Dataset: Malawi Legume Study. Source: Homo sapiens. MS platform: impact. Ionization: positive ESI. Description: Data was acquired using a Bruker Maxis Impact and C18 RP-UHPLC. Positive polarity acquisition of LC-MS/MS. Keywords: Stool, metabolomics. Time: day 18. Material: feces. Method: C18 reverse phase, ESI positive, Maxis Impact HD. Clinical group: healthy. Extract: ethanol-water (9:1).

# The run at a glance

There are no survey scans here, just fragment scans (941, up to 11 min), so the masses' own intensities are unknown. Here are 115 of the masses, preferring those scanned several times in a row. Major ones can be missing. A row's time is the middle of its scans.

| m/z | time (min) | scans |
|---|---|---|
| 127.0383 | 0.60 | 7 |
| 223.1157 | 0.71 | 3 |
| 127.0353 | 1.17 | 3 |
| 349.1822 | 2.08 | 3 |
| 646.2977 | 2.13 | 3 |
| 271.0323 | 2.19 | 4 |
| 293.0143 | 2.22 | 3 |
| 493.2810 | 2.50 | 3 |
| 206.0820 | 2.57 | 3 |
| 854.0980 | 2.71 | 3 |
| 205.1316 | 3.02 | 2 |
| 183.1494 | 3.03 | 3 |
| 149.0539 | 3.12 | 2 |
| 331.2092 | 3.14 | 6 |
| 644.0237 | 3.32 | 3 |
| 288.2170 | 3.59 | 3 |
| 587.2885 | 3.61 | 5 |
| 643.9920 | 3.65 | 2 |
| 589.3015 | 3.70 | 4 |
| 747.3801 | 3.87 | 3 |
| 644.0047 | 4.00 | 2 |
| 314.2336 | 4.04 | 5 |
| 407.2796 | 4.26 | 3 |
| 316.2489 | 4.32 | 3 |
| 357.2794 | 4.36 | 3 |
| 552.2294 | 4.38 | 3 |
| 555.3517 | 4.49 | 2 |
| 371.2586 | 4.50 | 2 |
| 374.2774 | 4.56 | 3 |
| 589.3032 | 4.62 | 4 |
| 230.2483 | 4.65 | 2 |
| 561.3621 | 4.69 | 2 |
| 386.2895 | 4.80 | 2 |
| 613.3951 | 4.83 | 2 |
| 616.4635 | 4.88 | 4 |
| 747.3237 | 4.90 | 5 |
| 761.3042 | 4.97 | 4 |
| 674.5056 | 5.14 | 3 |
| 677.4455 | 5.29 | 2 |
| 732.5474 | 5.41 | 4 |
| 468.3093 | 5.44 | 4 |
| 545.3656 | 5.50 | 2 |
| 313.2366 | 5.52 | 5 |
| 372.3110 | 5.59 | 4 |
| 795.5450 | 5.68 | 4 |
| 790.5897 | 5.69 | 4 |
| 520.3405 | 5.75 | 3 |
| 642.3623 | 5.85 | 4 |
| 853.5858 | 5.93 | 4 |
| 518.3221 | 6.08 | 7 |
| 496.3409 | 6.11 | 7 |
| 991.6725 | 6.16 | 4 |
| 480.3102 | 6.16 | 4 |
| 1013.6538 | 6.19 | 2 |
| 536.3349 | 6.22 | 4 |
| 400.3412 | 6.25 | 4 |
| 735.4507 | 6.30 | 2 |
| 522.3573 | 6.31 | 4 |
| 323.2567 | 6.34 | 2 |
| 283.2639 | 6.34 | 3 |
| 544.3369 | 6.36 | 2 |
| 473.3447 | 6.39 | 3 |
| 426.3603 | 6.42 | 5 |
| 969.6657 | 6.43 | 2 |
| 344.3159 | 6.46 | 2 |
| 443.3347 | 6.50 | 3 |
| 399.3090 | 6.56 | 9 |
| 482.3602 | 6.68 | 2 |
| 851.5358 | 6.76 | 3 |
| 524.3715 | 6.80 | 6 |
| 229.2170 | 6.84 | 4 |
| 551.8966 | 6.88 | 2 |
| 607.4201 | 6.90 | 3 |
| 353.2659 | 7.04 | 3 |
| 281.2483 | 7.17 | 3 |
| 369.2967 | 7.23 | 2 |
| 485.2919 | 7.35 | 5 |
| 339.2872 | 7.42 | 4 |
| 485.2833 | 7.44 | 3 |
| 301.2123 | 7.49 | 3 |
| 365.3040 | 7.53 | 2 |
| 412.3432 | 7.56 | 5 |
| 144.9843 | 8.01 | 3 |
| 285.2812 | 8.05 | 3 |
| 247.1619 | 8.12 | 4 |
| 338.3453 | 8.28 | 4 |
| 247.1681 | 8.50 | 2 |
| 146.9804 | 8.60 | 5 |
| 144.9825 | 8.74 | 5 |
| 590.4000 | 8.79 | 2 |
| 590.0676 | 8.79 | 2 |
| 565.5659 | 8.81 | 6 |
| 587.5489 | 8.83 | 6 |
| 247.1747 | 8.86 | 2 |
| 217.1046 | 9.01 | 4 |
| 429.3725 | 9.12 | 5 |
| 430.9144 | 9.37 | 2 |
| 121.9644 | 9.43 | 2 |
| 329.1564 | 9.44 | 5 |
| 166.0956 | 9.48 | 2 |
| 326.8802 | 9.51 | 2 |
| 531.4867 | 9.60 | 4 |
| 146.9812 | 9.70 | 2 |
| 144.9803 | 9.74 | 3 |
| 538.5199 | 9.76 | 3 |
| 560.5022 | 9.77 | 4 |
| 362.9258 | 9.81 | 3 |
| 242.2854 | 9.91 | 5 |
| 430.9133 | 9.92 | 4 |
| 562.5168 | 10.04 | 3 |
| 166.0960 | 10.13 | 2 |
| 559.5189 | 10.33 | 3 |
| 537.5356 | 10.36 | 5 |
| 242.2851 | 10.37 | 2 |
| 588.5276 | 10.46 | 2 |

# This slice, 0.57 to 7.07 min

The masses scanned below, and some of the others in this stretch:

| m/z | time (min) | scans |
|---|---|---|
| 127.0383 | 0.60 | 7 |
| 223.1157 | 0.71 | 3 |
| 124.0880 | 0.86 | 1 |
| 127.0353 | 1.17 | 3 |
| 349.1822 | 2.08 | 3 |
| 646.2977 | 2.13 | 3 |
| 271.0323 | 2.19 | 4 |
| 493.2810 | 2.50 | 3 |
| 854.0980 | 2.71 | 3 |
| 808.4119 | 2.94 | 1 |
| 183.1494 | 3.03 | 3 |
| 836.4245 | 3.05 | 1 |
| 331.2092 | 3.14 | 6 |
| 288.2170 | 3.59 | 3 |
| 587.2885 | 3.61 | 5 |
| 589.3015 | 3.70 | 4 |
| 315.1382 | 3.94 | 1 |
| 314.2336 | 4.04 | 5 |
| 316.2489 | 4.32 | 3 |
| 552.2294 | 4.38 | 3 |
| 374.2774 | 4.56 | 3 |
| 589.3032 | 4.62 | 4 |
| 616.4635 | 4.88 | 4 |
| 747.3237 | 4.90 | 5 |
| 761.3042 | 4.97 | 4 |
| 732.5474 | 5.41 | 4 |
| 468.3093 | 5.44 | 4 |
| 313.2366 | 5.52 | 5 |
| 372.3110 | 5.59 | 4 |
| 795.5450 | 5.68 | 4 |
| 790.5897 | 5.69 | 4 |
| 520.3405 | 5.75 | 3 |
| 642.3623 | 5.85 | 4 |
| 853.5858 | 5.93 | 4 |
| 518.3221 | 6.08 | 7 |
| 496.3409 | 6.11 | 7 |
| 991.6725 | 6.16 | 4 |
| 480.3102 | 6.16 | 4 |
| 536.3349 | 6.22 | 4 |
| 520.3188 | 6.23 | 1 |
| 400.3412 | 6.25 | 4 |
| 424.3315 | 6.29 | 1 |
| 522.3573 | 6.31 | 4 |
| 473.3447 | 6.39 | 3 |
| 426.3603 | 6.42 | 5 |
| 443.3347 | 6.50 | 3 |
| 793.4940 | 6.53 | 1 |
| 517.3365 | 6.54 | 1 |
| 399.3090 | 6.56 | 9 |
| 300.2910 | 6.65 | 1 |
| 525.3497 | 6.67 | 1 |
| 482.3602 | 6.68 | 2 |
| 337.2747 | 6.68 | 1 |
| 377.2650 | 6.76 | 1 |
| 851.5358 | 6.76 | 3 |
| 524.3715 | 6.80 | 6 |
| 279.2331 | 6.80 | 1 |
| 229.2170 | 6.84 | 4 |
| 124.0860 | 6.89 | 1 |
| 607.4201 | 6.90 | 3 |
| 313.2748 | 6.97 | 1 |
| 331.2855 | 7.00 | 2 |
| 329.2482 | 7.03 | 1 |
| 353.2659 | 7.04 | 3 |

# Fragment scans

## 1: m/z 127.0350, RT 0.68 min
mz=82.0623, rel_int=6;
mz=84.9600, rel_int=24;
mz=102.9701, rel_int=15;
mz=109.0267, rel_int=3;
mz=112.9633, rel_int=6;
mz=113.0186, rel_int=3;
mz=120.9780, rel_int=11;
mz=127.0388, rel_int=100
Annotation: Reads as inorganic or metal-containing ion.

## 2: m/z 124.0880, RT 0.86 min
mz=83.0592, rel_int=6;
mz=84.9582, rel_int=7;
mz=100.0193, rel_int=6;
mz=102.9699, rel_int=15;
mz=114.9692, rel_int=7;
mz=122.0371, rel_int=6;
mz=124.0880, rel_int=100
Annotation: Ion formula probably C6H10N3+. This scan alone may not settle the call.

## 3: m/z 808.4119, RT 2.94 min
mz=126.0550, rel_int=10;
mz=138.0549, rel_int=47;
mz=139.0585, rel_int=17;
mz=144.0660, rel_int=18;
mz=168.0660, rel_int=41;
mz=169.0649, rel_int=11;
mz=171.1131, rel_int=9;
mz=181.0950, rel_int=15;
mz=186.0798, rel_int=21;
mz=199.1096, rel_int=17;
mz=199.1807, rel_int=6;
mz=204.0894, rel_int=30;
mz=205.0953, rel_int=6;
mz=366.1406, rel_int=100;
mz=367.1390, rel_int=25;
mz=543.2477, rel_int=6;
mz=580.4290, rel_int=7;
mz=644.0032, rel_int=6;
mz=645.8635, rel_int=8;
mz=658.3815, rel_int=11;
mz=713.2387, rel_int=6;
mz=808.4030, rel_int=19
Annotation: Ion formula probably C41H62NO15+.
Peaks:
- 808.4030 precursor
- 658.3815 C33H56NO12+
- 367.1390 C18H23O8+
- 366.1406 C14H24NO10+
- 169.0649 C12H9O+
- 168.0660 C8H10NO3+
- 144.0660 C6H10NO3+
- 138.0549 C7H8NO2+
- 126.0550 C6H8NO2+

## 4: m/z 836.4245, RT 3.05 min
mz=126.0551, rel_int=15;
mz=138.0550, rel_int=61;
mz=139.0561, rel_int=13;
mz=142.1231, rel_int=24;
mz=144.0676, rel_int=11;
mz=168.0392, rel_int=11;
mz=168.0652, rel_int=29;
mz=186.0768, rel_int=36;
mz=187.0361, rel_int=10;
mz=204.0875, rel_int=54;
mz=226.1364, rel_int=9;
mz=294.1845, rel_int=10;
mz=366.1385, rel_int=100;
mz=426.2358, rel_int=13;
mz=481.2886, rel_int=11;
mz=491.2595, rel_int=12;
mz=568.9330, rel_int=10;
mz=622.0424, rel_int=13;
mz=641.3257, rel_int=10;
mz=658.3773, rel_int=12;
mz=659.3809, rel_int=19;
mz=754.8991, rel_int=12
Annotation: Ion formula probably C39H66NO18+.
Peaks:
- 658.3773 C33H56NO12+
- 426.2358 C18H36NO10+
- 366.1385 C14H24NO10+
- 294.1845 C20H24NO+
- 204.0875 C8H14NO5+
- 186.0768 C8H12NO4+
- 168.0652 C8H10NO3+
- 142.1231 C8H16NO+
- 138.0550 C7H8NO2+
- 126.0551 C6H8NO2+
Structure candidates for C39H65NO18 [M+H]+, most likely first:
- CC(=O)NC1C(OC2CC(C(=O)OC(C)(C)C)C(C(=O)OC(C)(C)C)CC2OC(CC2CCCCC2)C(=O)O)OC(CO)C(O)C1OC1OC(CO)C(O)C(O)C1O (0.40)
- other (0.60)

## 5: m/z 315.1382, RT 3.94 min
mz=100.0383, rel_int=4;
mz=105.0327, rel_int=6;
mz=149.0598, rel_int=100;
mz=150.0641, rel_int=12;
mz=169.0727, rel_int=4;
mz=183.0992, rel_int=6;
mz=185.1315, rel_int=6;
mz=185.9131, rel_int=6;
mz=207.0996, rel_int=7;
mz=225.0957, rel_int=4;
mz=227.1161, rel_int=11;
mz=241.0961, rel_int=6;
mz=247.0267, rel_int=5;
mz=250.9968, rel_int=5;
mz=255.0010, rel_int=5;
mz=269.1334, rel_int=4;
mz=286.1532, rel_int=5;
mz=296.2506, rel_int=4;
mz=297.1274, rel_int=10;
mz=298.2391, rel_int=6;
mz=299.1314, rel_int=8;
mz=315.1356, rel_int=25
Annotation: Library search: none. Ranked ion formulas (unconfirmed): C14H23N2O4S+, score 0.23.

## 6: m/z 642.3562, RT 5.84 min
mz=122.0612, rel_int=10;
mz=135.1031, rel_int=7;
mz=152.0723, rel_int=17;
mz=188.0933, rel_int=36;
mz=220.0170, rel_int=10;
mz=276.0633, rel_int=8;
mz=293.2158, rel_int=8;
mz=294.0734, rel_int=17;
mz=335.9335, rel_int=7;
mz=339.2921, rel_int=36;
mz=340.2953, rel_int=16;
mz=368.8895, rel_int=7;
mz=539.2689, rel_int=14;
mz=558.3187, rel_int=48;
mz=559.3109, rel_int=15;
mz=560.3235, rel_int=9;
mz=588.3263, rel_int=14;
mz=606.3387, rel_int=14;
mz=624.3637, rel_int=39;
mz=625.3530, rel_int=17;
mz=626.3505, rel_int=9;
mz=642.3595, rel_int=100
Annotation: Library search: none. No confident formula. Mass differences fit 3 H2O to 588.3263. By mass alone: 122.0612 C7H8NO+.

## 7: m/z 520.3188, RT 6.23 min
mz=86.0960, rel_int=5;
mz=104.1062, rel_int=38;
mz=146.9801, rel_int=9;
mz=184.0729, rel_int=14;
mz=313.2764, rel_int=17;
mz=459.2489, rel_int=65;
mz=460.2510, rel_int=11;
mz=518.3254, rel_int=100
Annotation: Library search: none. No confident formula. By mass alone: 104.1062 C5H14NO+, 86.0960 C5H12N+.

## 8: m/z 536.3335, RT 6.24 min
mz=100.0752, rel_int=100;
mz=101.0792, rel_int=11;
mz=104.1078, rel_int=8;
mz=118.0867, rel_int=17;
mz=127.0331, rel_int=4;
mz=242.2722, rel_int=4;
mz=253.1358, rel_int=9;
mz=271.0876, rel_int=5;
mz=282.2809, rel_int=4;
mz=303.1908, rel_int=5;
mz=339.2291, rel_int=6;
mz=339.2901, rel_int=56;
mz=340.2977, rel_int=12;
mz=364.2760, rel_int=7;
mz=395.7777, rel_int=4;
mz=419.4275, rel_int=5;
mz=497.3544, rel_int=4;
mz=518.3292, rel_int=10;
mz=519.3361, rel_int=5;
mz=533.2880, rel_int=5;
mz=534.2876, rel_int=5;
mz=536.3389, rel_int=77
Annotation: Likely CCCCCCCCC=CCCCCCCCC(=O)OCC(O)COP(=O)(O)OCCNC(=O)CC or a close isomer (C26H50NO8P, [M+H]+).
Peaks:
- 536.3389 precursor
- 339.2901 C21H39O3+
- 339.2291 C16H36O5P+
- 282.2809 C18H36NO+
- 118.0867 C5H12NO2+
- 104.1078 C5H14NO+
- 100.0752 C5H10NO+

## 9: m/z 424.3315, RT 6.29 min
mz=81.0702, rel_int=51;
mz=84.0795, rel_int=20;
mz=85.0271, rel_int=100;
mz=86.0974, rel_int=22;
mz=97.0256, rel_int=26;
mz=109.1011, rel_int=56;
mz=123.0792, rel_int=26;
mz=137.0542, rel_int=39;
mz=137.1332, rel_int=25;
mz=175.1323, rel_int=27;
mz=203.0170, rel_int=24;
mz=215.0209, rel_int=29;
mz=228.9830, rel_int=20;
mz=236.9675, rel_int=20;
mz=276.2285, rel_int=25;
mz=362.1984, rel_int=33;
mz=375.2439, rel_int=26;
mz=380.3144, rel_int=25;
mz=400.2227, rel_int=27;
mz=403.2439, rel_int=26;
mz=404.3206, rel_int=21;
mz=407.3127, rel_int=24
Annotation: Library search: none. No confident formula. By mass alone: 137.1332 C10H17+, 109.1011 C8H13+, 86.0974 C5H12N+, 84.0795 C5H10N+, 81.0702 C6H9+.

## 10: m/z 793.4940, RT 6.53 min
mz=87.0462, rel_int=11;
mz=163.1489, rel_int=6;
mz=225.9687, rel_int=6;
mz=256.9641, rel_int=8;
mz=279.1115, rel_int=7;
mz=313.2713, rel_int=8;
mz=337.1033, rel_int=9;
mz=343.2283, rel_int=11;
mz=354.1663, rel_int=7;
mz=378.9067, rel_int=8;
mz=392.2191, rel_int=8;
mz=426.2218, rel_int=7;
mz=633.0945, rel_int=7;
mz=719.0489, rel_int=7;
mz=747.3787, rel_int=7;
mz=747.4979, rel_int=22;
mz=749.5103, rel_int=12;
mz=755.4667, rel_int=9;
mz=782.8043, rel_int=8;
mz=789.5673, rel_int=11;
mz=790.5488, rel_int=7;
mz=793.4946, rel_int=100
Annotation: Ion formula probably C42H75NaO10P+. Another ion of the same compound would help confirm this.

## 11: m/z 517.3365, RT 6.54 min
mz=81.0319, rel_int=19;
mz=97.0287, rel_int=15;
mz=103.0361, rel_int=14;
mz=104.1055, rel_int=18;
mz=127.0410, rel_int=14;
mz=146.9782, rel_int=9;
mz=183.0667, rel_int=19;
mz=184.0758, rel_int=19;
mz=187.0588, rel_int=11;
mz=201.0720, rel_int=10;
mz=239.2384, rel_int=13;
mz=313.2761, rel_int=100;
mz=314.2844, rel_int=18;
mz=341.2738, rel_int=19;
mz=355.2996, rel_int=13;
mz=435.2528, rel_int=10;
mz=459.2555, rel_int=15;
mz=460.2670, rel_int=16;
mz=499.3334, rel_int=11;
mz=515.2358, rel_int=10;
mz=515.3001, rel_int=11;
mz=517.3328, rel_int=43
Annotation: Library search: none. No confident formula.

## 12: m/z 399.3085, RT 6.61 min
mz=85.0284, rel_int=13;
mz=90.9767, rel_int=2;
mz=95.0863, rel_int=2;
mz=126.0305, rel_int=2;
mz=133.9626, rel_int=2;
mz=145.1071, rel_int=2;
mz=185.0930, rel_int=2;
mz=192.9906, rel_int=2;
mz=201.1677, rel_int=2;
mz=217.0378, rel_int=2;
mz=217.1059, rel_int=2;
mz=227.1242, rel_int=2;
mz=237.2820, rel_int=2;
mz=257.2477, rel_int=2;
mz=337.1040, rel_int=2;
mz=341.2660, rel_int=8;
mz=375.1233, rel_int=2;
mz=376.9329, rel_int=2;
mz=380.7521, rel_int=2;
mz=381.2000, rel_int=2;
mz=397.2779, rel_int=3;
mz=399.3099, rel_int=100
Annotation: Composition C21H44NaO5+; not identified further. Another ion of the same compound would help confirm this.

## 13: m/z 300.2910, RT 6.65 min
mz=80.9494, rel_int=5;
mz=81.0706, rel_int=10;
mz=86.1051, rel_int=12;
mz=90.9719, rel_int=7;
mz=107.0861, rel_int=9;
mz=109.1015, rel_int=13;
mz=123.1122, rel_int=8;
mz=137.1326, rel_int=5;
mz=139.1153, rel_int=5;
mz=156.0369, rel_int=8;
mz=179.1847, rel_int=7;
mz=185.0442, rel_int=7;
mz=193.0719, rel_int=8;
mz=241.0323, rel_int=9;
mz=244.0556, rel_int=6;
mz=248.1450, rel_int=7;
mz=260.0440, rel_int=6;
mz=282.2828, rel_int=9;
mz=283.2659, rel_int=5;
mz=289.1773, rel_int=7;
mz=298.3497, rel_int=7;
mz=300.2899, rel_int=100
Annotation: Ion formula probably C18H38NO2+.

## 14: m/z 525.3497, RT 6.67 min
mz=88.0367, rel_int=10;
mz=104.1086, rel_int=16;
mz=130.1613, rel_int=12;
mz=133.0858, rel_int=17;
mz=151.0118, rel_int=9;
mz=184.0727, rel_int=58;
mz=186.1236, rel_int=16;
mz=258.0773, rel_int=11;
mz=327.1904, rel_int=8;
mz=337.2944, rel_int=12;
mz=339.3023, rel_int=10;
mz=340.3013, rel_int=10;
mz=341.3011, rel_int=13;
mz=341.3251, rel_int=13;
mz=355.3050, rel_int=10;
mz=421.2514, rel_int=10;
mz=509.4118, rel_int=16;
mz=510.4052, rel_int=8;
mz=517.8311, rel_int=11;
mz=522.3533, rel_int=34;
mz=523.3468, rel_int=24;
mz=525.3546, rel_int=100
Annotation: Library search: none. No confident formula.

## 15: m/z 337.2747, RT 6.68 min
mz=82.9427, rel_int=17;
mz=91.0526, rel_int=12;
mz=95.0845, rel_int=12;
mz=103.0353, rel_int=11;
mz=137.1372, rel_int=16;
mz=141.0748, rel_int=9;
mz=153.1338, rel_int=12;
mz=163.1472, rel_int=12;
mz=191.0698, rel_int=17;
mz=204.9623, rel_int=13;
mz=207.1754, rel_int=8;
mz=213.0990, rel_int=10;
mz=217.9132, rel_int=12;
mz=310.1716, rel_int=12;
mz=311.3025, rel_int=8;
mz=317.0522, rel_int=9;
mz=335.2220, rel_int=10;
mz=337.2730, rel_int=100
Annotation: Composition C21H37O3+; not identified further. This scan alone may not settle the call.

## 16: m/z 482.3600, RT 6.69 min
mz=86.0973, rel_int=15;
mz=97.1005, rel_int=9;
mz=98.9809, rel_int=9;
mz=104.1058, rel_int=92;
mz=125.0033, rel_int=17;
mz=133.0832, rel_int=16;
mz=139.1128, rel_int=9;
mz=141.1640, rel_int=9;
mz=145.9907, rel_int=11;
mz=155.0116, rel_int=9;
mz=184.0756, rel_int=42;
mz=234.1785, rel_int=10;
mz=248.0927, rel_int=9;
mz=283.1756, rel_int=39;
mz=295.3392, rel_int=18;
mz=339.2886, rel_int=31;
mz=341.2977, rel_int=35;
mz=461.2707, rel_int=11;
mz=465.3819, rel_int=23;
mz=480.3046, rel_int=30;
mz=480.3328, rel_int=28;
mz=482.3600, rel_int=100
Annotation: Composition C24H53NO6P+; not identified further. This scan alone may not settle the call.

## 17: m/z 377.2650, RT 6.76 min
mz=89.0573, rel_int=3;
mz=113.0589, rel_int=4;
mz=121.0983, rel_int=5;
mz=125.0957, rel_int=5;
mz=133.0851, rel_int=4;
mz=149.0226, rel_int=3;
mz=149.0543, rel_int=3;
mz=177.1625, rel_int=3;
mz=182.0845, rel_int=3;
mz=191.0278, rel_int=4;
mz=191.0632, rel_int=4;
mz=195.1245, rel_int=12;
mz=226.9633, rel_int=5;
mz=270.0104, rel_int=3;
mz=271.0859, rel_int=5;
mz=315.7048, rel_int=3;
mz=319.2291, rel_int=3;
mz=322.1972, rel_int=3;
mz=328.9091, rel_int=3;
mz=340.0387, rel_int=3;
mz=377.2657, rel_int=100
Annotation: Ion formula probably C21H38NaO4+. This scan alone may not settle the call.

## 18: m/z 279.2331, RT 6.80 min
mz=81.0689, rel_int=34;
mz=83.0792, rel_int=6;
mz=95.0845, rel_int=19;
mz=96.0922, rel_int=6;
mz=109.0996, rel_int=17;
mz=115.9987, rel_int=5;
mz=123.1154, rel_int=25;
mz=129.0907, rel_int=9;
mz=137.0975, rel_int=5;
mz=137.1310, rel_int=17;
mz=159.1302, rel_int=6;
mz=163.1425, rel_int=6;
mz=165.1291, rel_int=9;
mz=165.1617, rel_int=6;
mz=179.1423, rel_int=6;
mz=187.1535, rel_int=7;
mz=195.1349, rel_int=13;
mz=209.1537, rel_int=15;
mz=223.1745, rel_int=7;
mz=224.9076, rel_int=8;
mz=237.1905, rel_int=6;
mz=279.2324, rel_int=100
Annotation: Composition C18H31O2+; not identified further. This scan alone may not settle the call.

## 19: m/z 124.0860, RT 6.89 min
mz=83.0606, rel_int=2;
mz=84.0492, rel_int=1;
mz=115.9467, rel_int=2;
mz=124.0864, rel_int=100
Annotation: Composition C6H10N3+; not identified further. This scan alone may not settle the call.

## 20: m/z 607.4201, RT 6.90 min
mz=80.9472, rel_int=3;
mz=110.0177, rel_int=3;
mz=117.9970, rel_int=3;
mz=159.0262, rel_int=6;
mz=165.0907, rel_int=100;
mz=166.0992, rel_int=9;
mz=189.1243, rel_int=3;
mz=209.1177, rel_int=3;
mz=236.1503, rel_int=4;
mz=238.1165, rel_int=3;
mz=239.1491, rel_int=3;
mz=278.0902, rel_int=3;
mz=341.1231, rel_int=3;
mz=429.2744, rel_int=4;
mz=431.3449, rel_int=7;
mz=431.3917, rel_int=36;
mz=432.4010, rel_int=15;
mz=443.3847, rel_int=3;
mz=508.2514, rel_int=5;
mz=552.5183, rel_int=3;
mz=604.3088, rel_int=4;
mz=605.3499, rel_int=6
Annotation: Ion C35H59O8+, likely [M+H]+ of C35H58O8; structure open.
Peaks:
- 431.3917 C29H51O2+
- 165.0907 C10H13O2+

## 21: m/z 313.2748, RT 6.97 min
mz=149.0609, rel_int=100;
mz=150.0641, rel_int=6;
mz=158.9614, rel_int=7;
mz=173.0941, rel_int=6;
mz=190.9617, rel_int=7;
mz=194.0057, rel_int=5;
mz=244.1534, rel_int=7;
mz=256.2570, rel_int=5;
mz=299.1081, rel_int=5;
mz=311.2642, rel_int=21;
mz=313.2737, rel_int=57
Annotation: Composition C19H37O3+; not identified further. This scan alone may not settle the call.

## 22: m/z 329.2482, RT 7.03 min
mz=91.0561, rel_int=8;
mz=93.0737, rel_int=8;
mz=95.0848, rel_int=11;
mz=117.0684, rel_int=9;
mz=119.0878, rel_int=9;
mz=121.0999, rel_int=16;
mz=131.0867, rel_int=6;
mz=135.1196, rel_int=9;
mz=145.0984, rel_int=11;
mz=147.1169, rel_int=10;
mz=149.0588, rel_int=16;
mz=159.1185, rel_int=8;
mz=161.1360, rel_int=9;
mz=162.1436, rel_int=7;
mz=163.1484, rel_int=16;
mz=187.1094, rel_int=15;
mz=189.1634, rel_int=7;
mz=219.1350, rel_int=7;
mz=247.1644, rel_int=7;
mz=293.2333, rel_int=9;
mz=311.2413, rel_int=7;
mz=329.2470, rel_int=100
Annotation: Composition C22H33O2+; not identified further.

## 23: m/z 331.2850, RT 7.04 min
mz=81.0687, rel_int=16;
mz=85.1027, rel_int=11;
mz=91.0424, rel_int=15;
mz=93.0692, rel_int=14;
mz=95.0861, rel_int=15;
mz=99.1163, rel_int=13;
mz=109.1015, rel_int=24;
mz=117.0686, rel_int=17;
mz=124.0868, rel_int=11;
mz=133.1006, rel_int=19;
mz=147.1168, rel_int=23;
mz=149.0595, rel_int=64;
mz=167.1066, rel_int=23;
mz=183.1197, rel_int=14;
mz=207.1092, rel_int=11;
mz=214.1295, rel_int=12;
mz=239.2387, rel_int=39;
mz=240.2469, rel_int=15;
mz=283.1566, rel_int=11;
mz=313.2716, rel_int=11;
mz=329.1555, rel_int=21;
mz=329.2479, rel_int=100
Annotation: Ion formula probably C19H39O4+.

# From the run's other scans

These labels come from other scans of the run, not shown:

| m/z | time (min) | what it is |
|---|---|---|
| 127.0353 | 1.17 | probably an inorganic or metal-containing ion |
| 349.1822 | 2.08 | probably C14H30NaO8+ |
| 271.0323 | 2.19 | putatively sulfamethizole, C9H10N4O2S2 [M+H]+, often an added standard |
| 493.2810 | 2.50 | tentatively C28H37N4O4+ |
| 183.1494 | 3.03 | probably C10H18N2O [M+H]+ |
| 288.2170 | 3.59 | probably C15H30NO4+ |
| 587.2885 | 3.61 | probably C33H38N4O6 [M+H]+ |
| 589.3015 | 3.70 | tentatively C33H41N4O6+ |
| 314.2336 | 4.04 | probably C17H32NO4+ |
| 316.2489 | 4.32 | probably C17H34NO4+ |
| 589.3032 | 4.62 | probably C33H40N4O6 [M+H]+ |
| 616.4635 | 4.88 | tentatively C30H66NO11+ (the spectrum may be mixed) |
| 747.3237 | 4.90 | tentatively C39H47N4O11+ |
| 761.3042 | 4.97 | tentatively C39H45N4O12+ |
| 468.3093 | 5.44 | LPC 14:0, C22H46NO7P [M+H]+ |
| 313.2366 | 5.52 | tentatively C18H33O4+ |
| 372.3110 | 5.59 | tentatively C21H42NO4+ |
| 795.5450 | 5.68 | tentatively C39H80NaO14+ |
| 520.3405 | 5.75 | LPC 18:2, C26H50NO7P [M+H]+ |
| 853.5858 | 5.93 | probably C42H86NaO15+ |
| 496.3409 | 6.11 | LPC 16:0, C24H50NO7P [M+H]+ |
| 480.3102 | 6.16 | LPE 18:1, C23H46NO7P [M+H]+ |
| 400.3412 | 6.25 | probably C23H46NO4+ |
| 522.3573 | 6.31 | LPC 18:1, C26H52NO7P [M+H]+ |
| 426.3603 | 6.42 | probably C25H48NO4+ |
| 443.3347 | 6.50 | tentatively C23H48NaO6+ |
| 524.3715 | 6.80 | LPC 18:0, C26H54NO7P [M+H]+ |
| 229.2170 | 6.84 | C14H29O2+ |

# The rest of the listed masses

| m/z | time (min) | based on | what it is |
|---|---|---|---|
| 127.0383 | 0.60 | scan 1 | probably an inorganic or metal-containing ion |
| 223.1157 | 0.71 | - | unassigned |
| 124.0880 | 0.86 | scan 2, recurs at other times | tentatively C6H10N3+ (perhaps background, or a peak's tail) |
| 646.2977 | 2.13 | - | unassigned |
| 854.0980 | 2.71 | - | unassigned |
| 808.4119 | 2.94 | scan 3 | tentatively C41H62NO15+ |
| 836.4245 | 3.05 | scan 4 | tentatively C39H66NO18+ |
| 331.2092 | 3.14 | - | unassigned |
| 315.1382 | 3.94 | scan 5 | unassigned |
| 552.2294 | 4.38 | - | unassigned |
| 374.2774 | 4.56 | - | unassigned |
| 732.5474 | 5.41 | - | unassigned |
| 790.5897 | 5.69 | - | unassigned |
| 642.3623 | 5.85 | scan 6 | unassigned |
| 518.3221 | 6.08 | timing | probably [M+Na]+ of the molecule that gives 496.3409 (LPC 16:0) |
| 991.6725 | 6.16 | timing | probably [2M+H]+ of the molecule that gives 496.3409 (LPC 16:0) |
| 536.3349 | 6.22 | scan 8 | likely CCCCCCCCC=CCCCCCCCC(=O)OCC(O)COP(=O)(O)OCCNC(=O)CC or an isomer, C26H50NO8P [M+H]+ |
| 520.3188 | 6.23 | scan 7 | unassigned |
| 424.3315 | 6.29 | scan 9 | unassigned |
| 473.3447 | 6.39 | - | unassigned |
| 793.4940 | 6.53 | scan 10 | tentatively C42H75NaO10P+ |
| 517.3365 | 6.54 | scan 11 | unassigned |
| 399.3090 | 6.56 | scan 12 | probably C21H44NaO5+ |
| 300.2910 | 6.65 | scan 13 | tentatively C18H38NO2+ |
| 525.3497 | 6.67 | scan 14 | unassigned |
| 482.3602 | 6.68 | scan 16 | probably C24H53NO6P+ |
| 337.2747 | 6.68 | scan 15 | probably C21H37O3+ |
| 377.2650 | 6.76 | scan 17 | tentatively C21H38NaO4+ |
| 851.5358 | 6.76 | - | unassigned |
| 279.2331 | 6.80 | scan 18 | probably C18H31O2+ |
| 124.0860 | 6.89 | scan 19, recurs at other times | probably C6H10N3+ (perhaps background, or a peak's tail) |
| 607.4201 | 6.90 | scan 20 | probably C35H58O8 [M+H]+ |
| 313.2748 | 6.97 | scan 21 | probably C19H37O3+ |
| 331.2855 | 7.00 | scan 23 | tentatively C19H39O4+ |
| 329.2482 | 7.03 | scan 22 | probably C22H33O2+ |
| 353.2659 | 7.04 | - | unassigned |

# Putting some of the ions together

- At 6.11 min, 3 masses probably come from one molecule, LPC 16:0 (C24H50NO7P): 496.3409 [M+H]+, 518.3221 [M+Na]+ and 991.6725 [2M+H]+.